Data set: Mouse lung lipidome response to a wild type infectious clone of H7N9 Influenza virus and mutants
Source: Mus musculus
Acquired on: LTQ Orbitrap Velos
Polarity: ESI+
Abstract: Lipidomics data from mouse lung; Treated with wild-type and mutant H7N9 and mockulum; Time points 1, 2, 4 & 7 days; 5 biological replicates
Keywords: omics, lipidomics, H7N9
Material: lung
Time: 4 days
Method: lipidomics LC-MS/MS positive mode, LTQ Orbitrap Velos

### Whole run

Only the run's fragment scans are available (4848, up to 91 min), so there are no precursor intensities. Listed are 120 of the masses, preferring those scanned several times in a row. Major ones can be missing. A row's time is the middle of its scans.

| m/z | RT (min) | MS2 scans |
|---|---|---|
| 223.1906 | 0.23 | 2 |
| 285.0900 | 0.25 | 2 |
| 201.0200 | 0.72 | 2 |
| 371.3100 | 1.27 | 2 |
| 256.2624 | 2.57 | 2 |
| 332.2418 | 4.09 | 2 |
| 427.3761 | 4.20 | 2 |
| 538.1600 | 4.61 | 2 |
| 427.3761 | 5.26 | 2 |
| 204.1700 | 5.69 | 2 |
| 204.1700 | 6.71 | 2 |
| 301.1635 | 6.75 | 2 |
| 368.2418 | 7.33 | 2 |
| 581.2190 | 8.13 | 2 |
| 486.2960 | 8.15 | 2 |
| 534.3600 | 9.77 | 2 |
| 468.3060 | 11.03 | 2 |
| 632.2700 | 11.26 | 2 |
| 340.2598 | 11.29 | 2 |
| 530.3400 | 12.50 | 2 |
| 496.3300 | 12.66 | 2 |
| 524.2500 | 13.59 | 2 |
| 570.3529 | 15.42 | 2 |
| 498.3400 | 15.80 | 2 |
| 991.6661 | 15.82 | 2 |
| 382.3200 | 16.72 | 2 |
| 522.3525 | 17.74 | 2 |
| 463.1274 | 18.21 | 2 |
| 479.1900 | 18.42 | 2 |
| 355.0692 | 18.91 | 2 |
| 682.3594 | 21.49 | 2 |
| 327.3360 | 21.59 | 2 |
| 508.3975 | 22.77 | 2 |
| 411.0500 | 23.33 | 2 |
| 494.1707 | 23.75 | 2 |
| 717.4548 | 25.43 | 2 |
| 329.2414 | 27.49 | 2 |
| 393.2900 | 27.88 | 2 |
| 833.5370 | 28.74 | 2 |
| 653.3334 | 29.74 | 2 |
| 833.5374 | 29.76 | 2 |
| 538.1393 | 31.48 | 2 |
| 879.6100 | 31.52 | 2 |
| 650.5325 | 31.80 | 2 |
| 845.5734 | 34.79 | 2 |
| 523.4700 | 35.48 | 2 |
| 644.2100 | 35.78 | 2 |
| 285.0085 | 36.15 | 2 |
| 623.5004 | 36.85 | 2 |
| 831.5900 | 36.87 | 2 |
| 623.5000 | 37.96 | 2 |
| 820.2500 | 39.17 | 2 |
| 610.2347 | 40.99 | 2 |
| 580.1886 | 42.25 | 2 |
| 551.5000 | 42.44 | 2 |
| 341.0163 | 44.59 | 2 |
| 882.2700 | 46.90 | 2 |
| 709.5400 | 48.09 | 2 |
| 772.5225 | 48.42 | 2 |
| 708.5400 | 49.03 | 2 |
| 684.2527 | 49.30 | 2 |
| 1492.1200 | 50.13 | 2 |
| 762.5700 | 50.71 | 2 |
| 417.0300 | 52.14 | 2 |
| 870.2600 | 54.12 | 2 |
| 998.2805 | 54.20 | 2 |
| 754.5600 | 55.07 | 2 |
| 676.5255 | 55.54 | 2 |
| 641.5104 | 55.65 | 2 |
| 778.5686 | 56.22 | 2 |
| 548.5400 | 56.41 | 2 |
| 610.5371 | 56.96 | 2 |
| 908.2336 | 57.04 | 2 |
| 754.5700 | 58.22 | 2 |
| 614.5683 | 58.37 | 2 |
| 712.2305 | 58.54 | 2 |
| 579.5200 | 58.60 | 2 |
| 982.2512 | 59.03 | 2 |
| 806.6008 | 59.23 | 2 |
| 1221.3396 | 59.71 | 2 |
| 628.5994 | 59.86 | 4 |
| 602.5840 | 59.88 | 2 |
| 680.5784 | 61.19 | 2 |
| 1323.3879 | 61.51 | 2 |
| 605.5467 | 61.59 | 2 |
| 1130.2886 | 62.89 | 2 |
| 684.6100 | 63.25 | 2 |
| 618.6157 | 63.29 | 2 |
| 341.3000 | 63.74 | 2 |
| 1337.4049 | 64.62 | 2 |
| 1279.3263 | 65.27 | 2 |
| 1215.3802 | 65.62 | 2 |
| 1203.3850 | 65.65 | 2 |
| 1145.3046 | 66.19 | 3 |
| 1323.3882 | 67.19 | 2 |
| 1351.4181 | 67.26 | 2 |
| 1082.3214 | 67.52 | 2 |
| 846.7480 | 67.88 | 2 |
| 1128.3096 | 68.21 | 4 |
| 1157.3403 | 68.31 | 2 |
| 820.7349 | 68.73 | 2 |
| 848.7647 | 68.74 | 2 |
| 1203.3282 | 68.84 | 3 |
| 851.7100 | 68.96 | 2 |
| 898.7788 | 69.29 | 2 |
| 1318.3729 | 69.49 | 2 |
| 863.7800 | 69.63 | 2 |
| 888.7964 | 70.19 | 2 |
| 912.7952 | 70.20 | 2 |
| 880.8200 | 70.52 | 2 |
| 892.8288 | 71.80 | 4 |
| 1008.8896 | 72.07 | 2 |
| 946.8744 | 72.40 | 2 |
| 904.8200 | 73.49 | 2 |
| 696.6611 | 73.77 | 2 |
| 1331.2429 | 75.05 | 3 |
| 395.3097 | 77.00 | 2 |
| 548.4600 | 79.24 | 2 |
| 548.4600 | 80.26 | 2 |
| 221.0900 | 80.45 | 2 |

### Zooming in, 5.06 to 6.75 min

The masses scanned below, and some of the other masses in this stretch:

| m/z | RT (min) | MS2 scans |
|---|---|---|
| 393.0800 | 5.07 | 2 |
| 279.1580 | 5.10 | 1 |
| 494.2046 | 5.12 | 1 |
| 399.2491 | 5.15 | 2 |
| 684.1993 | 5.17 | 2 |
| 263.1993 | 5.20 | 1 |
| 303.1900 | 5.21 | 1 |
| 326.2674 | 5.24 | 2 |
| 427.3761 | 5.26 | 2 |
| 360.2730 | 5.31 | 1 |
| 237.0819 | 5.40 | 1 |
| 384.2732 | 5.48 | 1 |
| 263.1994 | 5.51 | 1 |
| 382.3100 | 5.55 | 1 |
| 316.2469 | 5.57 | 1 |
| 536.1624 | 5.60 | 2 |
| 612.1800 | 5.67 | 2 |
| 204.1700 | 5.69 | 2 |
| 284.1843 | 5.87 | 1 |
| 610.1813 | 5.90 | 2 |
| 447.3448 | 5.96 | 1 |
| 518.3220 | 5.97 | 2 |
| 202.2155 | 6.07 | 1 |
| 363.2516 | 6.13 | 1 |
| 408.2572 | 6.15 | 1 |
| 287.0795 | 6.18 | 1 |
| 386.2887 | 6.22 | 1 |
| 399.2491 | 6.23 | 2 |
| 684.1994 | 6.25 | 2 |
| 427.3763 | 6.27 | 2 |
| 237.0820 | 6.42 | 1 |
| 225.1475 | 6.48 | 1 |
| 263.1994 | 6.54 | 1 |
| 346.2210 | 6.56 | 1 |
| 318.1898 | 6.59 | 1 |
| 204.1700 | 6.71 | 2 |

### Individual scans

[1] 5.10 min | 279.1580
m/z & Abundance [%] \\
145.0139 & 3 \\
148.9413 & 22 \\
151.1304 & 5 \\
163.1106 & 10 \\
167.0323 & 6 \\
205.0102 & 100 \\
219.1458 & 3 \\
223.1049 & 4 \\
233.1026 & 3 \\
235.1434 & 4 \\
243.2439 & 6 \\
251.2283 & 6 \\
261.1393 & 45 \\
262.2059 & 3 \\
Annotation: Composition C16H23O4+; not identified further. This scan alone may not settle the call. Some main peaks are unassigned, so the spectrum may be mixed.

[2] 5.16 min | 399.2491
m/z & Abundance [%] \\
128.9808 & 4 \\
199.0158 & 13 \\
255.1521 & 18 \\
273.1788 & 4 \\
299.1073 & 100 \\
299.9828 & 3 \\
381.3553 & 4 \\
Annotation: Composition C18H40O7P+; not identified further. This scan alone may not settle the call. Some main peaks are unassigned, so the spectrum may be mixed.

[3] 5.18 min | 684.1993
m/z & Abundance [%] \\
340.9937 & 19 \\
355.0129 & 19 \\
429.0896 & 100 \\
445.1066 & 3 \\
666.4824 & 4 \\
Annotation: Reads as siloxane background ion. This scan alone may not settle the call. Estimated probability 0.93.

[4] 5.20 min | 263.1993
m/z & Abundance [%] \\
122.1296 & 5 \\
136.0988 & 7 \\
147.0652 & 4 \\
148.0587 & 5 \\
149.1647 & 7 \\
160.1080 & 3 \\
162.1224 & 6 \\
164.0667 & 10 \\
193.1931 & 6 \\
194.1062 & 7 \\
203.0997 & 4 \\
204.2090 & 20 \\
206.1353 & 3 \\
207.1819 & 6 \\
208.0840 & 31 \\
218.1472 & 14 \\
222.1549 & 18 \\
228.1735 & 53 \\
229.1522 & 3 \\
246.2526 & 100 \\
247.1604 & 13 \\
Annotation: Composition C17H27O2+; not identified further. This scan alone may not settle the call. Some main peaks are unassigned, so the spectrum may be mixed.

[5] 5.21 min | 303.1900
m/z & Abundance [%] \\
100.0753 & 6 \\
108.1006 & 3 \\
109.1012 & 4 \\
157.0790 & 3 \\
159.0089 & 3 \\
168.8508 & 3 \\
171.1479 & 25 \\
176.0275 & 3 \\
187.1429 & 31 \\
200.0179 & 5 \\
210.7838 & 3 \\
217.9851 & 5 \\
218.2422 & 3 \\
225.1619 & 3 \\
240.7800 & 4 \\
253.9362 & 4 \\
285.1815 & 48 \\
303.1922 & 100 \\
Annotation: Neutral losses: C5H8O4 to 171.1479. By mass alone: 109.1012 C8H13+, 100.0753 C5H10NO+.

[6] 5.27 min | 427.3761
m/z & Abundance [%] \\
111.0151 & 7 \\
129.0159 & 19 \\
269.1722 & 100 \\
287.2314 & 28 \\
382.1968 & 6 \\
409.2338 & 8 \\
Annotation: Composition C26H51O4+; not identified further. This scan alone may not settle the call. Some main peaks are unassigned, so the spectrum may be mixed.

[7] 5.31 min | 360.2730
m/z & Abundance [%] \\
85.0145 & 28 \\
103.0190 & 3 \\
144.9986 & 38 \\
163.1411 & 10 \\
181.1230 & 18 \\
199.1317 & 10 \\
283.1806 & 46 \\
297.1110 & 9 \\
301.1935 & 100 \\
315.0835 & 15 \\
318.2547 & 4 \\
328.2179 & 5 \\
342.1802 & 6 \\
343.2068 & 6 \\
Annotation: Tentative composition C19H38NO5+. This scan alone may not settle the call. Some main peaks are unassigned, so the spectrum may be mixed.

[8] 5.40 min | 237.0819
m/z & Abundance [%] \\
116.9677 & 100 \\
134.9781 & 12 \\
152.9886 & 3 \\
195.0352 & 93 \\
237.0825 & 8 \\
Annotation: Reads as inorganic or metal-containing ion. Estimated probability 0.93.

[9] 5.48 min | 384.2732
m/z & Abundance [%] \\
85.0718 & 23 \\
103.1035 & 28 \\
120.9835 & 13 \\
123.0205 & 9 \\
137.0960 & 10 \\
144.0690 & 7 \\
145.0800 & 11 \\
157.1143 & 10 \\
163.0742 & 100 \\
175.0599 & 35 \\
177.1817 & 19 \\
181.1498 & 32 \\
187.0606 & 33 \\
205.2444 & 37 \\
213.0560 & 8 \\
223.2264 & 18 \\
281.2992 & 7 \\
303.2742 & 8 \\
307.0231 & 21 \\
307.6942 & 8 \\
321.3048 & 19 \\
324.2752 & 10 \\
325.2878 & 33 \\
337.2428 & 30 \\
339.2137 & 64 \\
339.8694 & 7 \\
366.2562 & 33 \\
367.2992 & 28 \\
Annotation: Tentative composition C21H38NO5+.

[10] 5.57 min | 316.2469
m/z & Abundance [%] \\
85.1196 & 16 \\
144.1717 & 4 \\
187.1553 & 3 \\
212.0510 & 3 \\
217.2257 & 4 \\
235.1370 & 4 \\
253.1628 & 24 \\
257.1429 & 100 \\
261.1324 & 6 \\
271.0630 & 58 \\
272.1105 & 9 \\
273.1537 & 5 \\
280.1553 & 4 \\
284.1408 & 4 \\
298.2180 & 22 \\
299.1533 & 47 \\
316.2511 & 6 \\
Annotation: Tentative composition C17H34NO4+. This scan alone may not settle the call. Some main peaks are unassigned, so the spectrum may be mixed.

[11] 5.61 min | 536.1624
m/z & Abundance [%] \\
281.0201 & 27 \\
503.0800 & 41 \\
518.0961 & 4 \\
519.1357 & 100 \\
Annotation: Reads as siloxane background ion. This scan alone may not settle the call. Estimated probability 0.93.

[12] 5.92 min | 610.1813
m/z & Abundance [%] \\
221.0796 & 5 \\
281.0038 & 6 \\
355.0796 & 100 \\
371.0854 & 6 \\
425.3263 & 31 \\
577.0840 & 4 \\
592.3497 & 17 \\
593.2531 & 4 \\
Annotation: Reads as siloxane background ion. This scan alone may not settle the call. Estimated probability 0.93.

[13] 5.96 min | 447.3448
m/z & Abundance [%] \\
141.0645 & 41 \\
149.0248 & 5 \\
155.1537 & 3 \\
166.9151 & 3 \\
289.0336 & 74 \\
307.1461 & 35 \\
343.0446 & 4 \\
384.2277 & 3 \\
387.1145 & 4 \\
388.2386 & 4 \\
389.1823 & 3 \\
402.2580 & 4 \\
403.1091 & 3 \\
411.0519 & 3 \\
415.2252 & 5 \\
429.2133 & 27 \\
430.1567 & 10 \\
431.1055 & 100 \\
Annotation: Tentative composition C28H47O4+. This scan alone may not settle the call. Some main peaks are unassigned, so the spectrum may be mixed.

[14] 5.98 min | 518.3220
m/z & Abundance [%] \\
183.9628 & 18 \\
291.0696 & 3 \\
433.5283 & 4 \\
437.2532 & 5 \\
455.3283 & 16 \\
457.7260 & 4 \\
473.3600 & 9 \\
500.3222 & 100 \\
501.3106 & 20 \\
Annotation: Composition C26H49NO7P+; not identified further. This scan alone may not settle the call. Some main peaks are unassigned, so the spectrum may be mixed.

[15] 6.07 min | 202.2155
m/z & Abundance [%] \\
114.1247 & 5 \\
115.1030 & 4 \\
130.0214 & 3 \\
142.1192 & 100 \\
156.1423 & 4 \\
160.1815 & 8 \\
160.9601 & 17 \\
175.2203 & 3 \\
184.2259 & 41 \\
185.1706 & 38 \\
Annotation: Tentative composition C12H28NO+. Some main peaks are unassigned, so the spectrum may be mixed.

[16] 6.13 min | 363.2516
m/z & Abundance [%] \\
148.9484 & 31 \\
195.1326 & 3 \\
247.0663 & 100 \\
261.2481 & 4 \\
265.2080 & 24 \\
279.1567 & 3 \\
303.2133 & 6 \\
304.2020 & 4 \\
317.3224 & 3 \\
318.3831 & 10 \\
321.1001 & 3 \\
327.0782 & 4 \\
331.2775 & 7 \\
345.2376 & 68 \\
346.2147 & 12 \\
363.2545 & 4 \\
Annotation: Tentative composition C22H35O4+. Some main peaks are unassigned, so the spectrum may be mixed.

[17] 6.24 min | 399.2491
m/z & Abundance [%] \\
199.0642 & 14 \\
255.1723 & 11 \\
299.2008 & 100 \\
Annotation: Composition C18H40O7P+; not identified further. This scan alone may not settle the call.

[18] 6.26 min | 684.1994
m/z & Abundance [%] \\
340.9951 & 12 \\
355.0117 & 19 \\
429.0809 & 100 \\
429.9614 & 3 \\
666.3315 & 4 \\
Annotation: Reads as siloxane background ion. This scan alone may not settle the call. Estimated probability 0.93.

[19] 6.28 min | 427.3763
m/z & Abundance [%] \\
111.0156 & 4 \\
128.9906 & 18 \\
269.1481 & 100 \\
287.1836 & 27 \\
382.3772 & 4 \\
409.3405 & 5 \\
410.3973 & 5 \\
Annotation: Composition C26H51O4+; not identified further. This scan alone may not settle the call. Some main peaks are unassigned, so the spectrum may be mixed.

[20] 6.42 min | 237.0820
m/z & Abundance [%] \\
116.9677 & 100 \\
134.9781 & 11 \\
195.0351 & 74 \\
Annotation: Reads as inorganic or metal-containing ion. Estimated probability 0.93.

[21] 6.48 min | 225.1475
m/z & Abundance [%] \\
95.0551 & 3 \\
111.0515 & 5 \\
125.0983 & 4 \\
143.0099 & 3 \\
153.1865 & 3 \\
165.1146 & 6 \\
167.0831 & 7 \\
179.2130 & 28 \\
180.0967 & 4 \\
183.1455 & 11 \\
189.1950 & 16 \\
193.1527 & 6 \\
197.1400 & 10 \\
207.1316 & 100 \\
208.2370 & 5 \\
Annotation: Tentative composition C13H21O3+. This spectrum alone may not be enough to confirm it. Some main peaks are unassigned, so the spectrum may be mixed.

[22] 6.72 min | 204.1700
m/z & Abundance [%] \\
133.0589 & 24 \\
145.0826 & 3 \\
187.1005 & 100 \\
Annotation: Composition C9H22N3O2+; not identified further. This scan alone may not settle the call. Some main peaks are unassigned, so the spectrum may be mixed.

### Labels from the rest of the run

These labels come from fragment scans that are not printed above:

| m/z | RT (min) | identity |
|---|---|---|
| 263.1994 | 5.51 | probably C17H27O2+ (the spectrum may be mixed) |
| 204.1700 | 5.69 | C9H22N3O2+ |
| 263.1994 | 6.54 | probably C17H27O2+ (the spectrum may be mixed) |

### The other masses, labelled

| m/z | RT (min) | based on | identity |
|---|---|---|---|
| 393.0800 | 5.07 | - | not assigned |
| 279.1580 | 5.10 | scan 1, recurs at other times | probably C16H23O4+ (the spectrum may be mixed) (perhaps background, or a peak's tail) |
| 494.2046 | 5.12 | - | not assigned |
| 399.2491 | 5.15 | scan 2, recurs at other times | probably C18H40O7P+ (the spectrum may be mixed) (perhaps background, or a peak's tail) |
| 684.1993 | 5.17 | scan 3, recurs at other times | probably a siloxane background ion (perhaps background, or a peak's tail) |
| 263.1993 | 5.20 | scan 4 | probably C17H27O2+ (the spectrum may be mixed) |
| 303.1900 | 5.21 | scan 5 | not assigned |
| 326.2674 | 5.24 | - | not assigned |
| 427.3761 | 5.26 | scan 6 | probably C26H51O4+ (the spectrum may be mixed) |
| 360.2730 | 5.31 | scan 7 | tentatively C19H38NO5+ (the spectrum may be mixed) |
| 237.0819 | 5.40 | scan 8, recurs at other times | probably an inorganic or metal-containing ion (perhaps background, or a peak's tail) |
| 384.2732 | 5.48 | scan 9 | tentatively C21H38NO5+ |
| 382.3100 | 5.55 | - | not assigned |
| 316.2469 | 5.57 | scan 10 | tentatively C17H34NO4+ (the spectrum may be mixed) |
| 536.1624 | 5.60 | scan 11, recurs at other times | probably a siloxane background ion (perhaps background, or a peak's tail) |
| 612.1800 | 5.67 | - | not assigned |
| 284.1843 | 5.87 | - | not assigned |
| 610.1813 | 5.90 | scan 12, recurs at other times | probably a siloxane background ion (perhaps background, or a peak's tail) |
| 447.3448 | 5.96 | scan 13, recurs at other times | tentatively C28H47O4+ (the spectrum may be mixed) (perhaps background, or a peak's tail) |
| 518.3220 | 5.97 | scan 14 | probably C26H49NO7P+ (the spectrum may be mixed) |
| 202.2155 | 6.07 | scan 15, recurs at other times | tentatively C12H28NO+ (the spectrum may be mixed) (perhaps background, or a peak's tail) |
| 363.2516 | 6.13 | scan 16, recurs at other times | tentatively C22H35O4+ (the spectrum may be mixed) (perhaps background, or a peak's tail) |
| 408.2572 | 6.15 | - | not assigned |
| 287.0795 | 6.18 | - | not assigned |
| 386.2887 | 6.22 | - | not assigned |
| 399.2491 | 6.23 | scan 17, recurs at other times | probably C18H40O7P+ (perhaps background, or a peak's tail) |
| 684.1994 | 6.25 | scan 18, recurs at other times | probably a siloxane background ion (perhaps background, or a peak's tail) |
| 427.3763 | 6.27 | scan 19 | probably C26H51O4+ (the spectrum may be mixed) |
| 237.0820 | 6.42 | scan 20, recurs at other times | probably an inorganic or metal-containing ion (perhaps background, or a peak's tail) |
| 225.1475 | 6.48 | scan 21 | tentatively C13H21O3+ (the spectrum may be mixed) |
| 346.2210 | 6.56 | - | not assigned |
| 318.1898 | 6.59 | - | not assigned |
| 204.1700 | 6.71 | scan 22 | probably C9H22N3O2+ (the spectrum may be mixed) |